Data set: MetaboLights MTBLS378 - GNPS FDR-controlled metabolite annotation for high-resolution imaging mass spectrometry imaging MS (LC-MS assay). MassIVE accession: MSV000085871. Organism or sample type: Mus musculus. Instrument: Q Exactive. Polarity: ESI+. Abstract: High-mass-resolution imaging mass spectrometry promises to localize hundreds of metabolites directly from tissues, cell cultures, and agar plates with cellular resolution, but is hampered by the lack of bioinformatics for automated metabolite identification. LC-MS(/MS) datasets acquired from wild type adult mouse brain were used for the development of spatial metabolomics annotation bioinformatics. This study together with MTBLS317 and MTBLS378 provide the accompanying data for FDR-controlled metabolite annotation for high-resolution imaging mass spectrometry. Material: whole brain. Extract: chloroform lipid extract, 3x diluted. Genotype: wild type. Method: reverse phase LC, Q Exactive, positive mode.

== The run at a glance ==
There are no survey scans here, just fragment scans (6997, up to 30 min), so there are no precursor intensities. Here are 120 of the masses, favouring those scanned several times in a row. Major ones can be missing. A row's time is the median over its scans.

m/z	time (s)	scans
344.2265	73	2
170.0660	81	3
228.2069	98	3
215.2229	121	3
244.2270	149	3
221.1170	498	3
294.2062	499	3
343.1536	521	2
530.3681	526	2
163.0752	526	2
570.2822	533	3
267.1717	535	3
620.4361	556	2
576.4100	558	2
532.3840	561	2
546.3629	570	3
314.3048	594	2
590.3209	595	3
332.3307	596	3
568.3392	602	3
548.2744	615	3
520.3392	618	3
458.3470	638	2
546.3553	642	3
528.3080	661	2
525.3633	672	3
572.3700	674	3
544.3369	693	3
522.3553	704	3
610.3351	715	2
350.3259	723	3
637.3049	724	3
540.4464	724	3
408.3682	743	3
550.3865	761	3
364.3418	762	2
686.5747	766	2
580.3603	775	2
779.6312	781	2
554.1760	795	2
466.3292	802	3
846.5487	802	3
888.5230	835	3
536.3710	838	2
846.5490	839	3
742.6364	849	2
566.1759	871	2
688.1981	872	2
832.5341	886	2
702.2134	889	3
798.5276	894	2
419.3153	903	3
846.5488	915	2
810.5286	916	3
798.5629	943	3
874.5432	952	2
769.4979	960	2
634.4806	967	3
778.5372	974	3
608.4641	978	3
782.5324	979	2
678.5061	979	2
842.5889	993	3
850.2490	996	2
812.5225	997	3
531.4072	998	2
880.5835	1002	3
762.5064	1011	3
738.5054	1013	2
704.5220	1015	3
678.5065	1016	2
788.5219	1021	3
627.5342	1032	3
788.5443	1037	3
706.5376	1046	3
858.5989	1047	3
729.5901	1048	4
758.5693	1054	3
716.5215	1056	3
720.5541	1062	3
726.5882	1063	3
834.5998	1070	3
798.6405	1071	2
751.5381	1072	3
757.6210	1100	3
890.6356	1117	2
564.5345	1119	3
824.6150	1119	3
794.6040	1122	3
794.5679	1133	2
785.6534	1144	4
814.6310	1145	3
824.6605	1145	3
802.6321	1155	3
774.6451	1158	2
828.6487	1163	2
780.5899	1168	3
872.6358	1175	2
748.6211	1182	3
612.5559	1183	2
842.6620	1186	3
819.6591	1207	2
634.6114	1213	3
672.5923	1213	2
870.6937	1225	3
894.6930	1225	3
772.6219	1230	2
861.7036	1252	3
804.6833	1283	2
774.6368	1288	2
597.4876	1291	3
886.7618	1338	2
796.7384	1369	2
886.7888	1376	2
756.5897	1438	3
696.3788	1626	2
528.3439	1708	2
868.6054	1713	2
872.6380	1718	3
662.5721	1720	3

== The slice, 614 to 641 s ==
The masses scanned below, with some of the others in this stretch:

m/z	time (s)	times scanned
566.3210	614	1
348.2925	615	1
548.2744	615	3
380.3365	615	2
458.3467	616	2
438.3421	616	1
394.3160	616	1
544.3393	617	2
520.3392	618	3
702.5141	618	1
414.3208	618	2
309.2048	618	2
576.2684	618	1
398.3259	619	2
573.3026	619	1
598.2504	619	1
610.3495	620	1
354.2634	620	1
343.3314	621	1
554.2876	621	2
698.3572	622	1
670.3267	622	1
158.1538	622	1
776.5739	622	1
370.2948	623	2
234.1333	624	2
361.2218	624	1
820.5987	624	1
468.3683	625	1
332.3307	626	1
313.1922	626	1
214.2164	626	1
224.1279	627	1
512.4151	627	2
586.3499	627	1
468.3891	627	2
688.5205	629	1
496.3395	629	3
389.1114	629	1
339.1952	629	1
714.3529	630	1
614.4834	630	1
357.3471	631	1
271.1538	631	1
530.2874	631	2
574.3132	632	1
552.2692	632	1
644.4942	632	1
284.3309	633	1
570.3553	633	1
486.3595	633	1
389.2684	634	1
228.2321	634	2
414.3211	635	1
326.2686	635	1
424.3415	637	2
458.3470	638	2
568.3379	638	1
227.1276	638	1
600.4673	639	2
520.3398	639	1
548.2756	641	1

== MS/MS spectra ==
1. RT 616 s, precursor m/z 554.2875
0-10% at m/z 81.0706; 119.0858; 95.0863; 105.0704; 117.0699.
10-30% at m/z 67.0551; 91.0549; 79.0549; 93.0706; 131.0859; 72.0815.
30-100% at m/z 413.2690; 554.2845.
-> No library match. Formula candidates: C28H45NO8P+ 0.34. Losses from the precursor: C2H8NO4P to 413.2690. Fragments with one fitting formula: 131.0859 C10H11+, 119.0858 C9H11+, 95.0863 C7H11+, 93.0706 C7H9+, 91.0549 C7H7+, 81.0706 C6H9+, 79.0549 C6H7+, 72.0815 C4H10N+, 67.0551 C5H7+.

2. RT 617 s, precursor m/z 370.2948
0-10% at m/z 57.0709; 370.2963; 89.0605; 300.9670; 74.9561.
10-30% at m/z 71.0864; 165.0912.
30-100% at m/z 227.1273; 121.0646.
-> C21H40NO4+; most likely C21H36O4 as [M+NH4]+. No structure assigned.

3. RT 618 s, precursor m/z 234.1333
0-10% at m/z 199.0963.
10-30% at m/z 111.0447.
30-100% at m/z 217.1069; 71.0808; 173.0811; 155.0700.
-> Ion formula C10H20NO5+; adduct and structure open.

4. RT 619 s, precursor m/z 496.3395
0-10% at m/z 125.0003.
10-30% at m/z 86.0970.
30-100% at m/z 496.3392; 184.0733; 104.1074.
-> lysophosphatidylcholine; LPC 16:0; C24H50NO7P; [M+H]+.
Assigned peaks: 496.3392 C24H51NO7P+ precursor | 125.0003 C2H6O4P+ | 104.1074 C5H14NO+ | 86.0970 C5H12N+

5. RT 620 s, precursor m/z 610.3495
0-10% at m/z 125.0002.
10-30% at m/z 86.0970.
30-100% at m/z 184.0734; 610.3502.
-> Lipid: PC 24:6 (C32H52NO8P, [M+H]+).
Assigned peaks: 610.3502 C32H53NO8P+ precursor | 125.0002 C2H6O4P+ | 86.0970 C5H12N+

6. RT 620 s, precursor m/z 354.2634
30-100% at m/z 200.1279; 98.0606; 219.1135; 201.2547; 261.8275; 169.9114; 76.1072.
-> Tentative composition C20H36NO4+.

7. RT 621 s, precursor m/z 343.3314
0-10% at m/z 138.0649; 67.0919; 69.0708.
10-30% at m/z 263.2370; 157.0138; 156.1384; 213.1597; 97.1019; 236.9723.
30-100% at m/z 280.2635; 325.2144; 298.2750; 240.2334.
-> Ion formula C20H43N2O2+; adduct and structure open.
Assigned peaks: 298.2750 C18H36NO2+ loss of C2H7N | 280.2635 C18H34NO+ | 240.2334 C15H30NO+ | 156.1384 C9H18NO+ | 97.1019 C7H13+ | 69.0708 C5H9+

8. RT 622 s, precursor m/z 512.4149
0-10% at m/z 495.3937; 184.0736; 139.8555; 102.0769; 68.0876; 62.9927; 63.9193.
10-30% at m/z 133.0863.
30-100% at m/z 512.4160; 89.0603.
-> C26H58NO8+; most likely C26H54O8 as [M+NH4]+. No structure assigned.
Assigned peaks: 512.4160 C26H58NO8+ precursor | 133.0863 C6H13O3+ | 89.0603 C4H9O2+

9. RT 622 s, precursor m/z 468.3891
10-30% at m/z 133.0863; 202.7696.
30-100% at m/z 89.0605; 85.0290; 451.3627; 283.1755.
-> C24H54NO7+; most likely C24H50O7 as [M+NH4]+. No structure assigned.
Ranked candidates for C24H50O7 [M+NH4]+: 0.42 Hexaethylene glycol monododecyl ether, CCCCCCCCCCCCOCCOCCOCCOCCOCCOCCO | 0.58 none of these
Assigned peaks: 283.1755 C12H27O7+ | 85.0290 C4H5O2+

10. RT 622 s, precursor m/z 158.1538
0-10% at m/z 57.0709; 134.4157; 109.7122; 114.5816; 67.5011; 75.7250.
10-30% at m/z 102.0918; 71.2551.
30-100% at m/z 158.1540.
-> C9H20NO+; most likely C9H19NO as [M+H]+. No structure assigned.
Assigned peaks: 158.1540 C9H20NO+ precursor | 102.0918 C5H12NO+ loss of C4H8 | 57.0709 C4H9+

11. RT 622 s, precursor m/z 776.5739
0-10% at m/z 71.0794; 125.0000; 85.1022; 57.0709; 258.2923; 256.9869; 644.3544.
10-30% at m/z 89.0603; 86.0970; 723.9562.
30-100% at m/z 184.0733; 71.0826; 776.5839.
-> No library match. No formula scored well. Fragments with one fitting formula: 89.0603 C4H9O2+, 86.0970 C5H12N+, 85.1022 C6H13+.

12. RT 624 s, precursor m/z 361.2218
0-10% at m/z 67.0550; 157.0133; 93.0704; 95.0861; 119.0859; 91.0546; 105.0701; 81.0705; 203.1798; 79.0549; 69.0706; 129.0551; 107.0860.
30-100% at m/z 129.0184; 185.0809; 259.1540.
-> Likely Tributyl citrate, CCCCOC(=O)CC(O)(CC(=O)OCCCC)C(=O)OCCCC (C18H32O7, [M+H]+).
Ranked candidates for C18H32O7 [M+H]+: 0.83 Tributyl citrate, CCCCOC(=O)CC(O)(CC(=O)OCCCC)C(=O)OCCCC | 0.17 none of these
Assigned peaks: 259.1540 C13H23O5+ | 203.1798 C15H23+ | 185.0809 C9H13O4+ | 157.0133 C6H5O5+ | 129.0551 C6H9O3+ | 129.0184 C5H5O4+ | 119.0859 C9H11+ | 107.0860 C8H11+ | 105.0701 C8H9+ | 95.0861 C7H11+ | 93.0704 C7H9+ | 91.0546 C7H7+ | 81.0705 C6H9+ | 79.0549 C6H7+ | 69.0706 C5H9+ | 67.0550 C5H7+

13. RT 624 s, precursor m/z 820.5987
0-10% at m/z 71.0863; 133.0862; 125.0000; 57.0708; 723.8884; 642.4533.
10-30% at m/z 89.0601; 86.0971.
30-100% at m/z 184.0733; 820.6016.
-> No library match. No formula scored well. Fragments with one fitting formula: 133.0862 C6H13O3+, 89.0601 C4H9O2+, 86.0971 C5H12N+, 71.0863 C5H11+, 57.0708 C4H9+.

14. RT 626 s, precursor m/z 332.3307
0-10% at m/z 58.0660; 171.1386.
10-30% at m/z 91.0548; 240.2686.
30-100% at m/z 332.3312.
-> [M]+ of C23H42N: Benzyl-dimethyl-tetradecylammonium, CCCCCCCCCCCCCC[N+](C)(C)Cc1ccccc1, or an isomer much like it.
Assigned peaks: 332.3312 C23H42N+ precursor | 240.2686 C16H34N+ loss of C7H8 | 91.0548 C7H7+ | 58.0660 C3H8N+

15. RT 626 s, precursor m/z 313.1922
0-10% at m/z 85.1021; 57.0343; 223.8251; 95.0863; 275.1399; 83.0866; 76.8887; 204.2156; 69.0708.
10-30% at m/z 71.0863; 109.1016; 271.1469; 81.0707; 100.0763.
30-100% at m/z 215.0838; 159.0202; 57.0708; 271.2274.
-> Tentative composition C17H30O3P+. This scan alone may not settle the call.
Assigned peaks: 271.1469 C14H24O3P+ loss of C3H6 | 215.0838 C10H16O3P+ loss of C7H14 | 159.0202 C6H8O3P+ | 109.1016 C8H13+ | 95.0863 C7H11+ | 85.1021 C6H13+ | 83.0866 C6H11+ | 81.0707 C6H9+ | 71.0863 C5H11+ | 69.0708 C5H9+ | 57.0708 C4H9+

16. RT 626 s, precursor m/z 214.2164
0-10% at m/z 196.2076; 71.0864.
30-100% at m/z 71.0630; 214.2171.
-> Tentative composition C13H28NO+. Much of the strong signal is not assigned to this ion.

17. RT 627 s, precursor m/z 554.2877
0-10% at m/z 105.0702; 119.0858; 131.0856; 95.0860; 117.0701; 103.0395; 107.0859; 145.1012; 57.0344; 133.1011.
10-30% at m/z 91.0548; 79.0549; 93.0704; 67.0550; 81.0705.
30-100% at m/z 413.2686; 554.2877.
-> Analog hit: LPE 22:6 | [M+H]+ | delta +27.9949 | +CO. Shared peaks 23, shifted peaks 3. Formula C28H44NO8P, [M+H]+. The scaffold is a hypothesis.
Assigned peaks: 554.2877 C28H45NO8P+ precursor | 145.1012 C11H13+ | 133.1011 C10H13+ | 131.0856 C10H11+ | 119.0858 C9H11+ | 117.0701 C9H9+ | 107.0859 C8H11+ | 105.0702 C8H9+ | 95.0860 C7H11+ | 93.0704 C7H9+ | 91.0548 C7H7+

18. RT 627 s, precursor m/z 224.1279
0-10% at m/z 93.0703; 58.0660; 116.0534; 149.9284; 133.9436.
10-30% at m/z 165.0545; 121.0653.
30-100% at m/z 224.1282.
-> Ion formula C12H18NO3+; adduct and structure open.
Assigned peaks: 224.1282 C12H18NO3+ precursor | 165.0545 C9H9O3+ loss of C3H9N | 121.0653 C8H9O+ | 93.0703 C7H9+ | 58.0660 C3H8N+

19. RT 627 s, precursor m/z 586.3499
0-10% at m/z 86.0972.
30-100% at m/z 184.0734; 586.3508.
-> Likely the lipid PC 22:4 (C30H52NO8P, [M+H]+).
Assigned peaks: 586.3508 C30H53NO8P+ precursor | 86.0972 C5H12N+

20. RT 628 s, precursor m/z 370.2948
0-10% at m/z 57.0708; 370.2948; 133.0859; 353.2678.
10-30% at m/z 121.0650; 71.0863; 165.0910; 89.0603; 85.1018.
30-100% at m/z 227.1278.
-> C21H40NO4+; most likely C21H36O4 as [M+NH4]+. No structure assigned.
Assigned peaks: 370.2948 C21H40NO4+ precursor | 227.1278 C12H19O4+ | 165.0910 C10H13O2+ | 121.0650 C8H9O+ | 85.1018 C6H13+ | 71.0863 C5H11+ | 57.0708 C4H9+

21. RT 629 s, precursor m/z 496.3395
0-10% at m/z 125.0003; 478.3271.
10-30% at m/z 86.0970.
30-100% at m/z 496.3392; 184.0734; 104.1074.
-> lysophosphatidylcholine; LPC 16:0; C24H50NO7P; [M+H]+.
Assigned peaks: 496.3392 C24H51NO7P+ precursor | 125.0003 C2H6O4P+ | 104.1074 C5H14NO+ | 86.0970 C5H12N+

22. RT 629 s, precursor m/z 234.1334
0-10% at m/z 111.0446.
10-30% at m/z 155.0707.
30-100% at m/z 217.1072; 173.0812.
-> Ion formula C10H20NO5+; adduct and structure open.
Assigned peaks: 217.1072 C10H17O5+ loss of NH3 | 173.0812 C8H13O4+ loss of C2H7NO | 155.0707 C8H11O3+ | 111.0446 C6H7O2+

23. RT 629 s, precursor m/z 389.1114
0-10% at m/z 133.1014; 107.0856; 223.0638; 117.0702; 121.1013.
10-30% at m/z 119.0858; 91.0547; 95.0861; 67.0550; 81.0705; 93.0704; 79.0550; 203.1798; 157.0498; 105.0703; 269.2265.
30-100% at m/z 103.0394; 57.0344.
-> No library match. Formula candidates: C13H25O11S+ 0.35. Fragments with one fitting formula: 133.1014 C10H13+, 121.1013 C9H13+, 119.0858 C9H11+, 117.0702 C9H9+, 107.0856 C8H11+, 105.0703 C8H9+, 103.0394 C4H7O3+, 95.0861 C7H11+, 93.0704 C7H9+, 91.0547 C7H7+, 81.0705 C6H9+, 79.0550 C6H7+, 67.0550 C5H7+, 57.0344 C3H5O+.

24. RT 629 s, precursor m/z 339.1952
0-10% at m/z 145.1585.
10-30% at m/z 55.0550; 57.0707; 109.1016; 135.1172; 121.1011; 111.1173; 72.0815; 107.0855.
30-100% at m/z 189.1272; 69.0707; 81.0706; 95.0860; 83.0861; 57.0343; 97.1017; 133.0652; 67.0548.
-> Tentative composition C22H27O3+. The call may need more than this one scan.
Assigned peaks: 189.1272 C13H17O+ | 135.1172 C10H15+ | 133.0652 C9H9O+ | 121.1011 C9H13+ | 111.1173 C8H15+ | 109.1016 C8H13+ | 107.0855 C8H11+ | 97.1017 C7H13+ | 95.0860 C7H11+ | 83.0861 C6H11+ | 81.0706 C6H9+ | 69.0707 C5H9+ | 67.0548 C5H7+ | 57.0707 C4H9+ | 57.0343 C3H5O+ | 55.0550 C4H7+

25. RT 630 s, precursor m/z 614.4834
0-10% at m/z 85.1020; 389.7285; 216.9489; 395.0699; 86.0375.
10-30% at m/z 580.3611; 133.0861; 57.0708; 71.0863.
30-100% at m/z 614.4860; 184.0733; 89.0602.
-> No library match. No formula scored well. Fragments with one fitting formula: 89.0602 C4H9O2+, 85.1020 C6H13+, 71.0863 C5H11+, 57.0708 C4H9+.

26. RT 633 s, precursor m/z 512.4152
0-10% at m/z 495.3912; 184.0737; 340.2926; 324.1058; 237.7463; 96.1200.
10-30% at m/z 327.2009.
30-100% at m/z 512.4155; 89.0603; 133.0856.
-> Tentative composition C26H58NO8+. This scan alone may not settle the call.
Assigned peaks: 512.4155 C26H58NO8+ precursor | 495.3912 C26H55O8+ loss of NH3 | 133.0856 C6H13O3+ | 89.0603 C4H9O2+

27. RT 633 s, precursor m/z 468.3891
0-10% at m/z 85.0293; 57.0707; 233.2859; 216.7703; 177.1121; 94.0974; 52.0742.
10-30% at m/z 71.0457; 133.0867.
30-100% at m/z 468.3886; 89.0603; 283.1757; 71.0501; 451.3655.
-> [M+NH4]+ of C24H50O7; a weak lead is Hexaethylene glycol monododecyl ether, CCCCCCCCCCCCOCCOCCOCCOCCOCCOCCO or something close to it.
Ranked candidates for C24H50O7 [M+NH4]+: 0.34 Hexaethylene glycol monododecyl ether, CCCCCCCCCCCCOCCOCCOCCOCCOCCOCCO | 0.66 none of these
Assigned peaks: 468.3886 C24H54NO7+ precursor | 451.3655 C24H51O7+ loss of NH3 | 283.1757 C12H27O7+ | 85.0293 C4H5O2+ | 71.0501 C4H7O+ | 57.0707 C4H9+

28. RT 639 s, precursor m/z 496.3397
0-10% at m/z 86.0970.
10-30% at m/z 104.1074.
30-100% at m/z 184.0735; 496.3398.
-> [M+H]+ of LPC 16:0, C24H50NO7P (rule-based lipid annotation).
Assigned peaks: 496.3398 C24H51NO7P+ precursor | 104.1074 C5H14NO+ | 86.0970 C5H12N+

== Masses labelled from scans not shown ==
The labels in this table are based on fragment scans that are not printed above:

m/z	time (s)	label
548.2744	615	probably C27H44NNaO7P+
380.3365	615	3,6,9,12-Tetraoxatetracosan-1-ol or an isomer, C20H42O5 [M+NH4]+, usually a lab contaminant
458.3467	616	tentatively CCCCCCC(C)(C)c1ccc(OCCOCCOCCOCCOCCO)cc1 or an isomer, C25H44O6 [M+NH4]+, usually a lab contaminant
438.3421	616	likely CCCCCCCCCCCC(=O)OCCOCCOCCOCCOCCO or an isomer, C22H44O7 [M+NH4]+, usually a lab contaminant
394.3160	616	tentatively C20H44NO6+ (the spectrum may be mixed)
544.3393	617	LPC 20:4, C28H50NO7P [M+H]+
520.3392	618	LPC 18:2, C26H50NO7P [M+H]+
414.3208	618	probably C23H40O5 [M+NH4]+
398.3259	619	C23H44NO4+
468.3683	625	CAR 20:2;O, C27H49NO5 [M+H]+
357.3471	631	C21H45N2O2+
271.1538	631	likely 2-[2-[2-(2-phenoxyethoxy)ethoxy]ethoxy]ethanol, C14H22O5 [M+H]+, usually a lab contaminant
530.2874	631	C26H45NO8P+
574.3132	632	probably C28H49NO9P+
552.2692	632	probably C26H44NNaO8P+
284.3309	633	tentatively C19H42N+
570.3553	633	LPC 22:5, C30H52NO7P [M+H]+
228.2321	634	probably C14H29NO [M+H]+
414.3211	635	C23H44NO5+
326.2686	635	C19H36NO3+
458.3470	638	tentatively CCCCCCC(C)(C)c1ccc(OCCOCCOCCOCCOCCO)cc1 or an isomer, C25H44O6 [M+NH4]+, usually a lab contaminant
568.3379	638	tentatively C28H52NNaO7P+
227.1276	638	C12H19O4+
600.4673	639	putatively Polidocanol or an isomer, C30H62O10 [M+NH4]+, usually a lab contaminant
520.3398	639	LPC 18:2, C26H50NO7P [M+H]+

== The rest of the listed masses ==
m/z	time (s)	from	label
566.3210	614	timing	probably [M+Na]+ of the molecule that gives 544.3393 (LPC 20:4)
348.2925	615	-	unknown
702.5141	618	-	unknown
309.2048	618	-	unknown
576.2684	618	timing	probably [M+Na]+ of the molecule that gives 554.2876 (C28H44NO8P)
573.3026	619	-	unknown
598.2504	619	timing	probably [M+2Na-H]+ of the molecule that gives 554.2876 (C28H44NO8P)
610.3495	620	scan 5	PC 24:6, C32H52NO8P [M+H]+
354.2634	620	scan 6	tentatively C20H36NO4+
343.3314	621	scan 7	C20H43N2O2+
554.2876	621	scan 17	probably C28H44NO8P [M+H]+
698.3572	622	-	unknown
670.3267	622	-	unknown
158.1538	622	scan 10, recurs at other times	probably C9H19NO [M+H]+ (perhaps background, or a peak's tail)
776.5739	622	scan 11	unknown
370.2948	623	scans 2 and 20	probably C21H36O4 [M+NH4]+
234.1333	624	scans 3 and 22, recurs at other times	probably C10H20NO5+ (perhaps background, or a peak's tail)
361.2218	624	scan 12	likely Tributyl citrate, C18H32O7 [M+H]+, usually a lab contaminant
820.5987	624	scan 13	unknown
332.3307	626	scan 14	Benzyl-dimethyl-tetradecylammonium or an isomer, C23H42N [M]+, usually a lab contaminant
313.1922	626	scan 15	tentatively C17H30O3P+
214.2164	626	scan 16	tentatively C13H28NO+ (the spectrum may be mixed)
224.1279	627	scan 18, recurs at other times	C12H18NO3+ (perhaps background, or a peak's tail)
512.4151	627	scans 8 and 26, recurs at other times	probably C26H54O8 [M+NH4]+ (perhaps background, or a peak's tail)
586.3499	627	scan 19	likely PC 22:4, C30H52NO8P [M+H]+
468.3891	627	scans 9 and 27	tentatively Hexaethylene glycol monododecyl ether or an isomer, C24H50O7 [M+NH4]+, usually a lab contaminant
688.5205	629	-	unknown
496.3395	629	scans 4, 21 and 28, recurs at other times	LPC 16:0, C24H50NO7P [M+H]+ (perhaps background, or a peak's tail)
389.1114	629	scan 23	unknown
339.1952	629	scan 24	tentatively C22H27O3+
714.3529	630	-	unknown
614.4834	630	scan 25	unknown
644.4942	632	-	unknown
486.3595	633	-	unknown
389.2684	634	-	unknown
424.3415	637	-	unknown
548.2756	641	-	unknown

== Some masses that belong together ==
- At 617 s, 2 masses probably come from one molecule, LPC 20:4 (C28H50NO7P): 544.3393 [M+H]+ and 566.3210 [M+Na]+.
- At 621 s, 3 masses probably come from one molecule, C28H44NO8P: 554.2876 [M+H]+, 576.2684 [M+Na]+ and 598.2504 [M+2Na-H]+.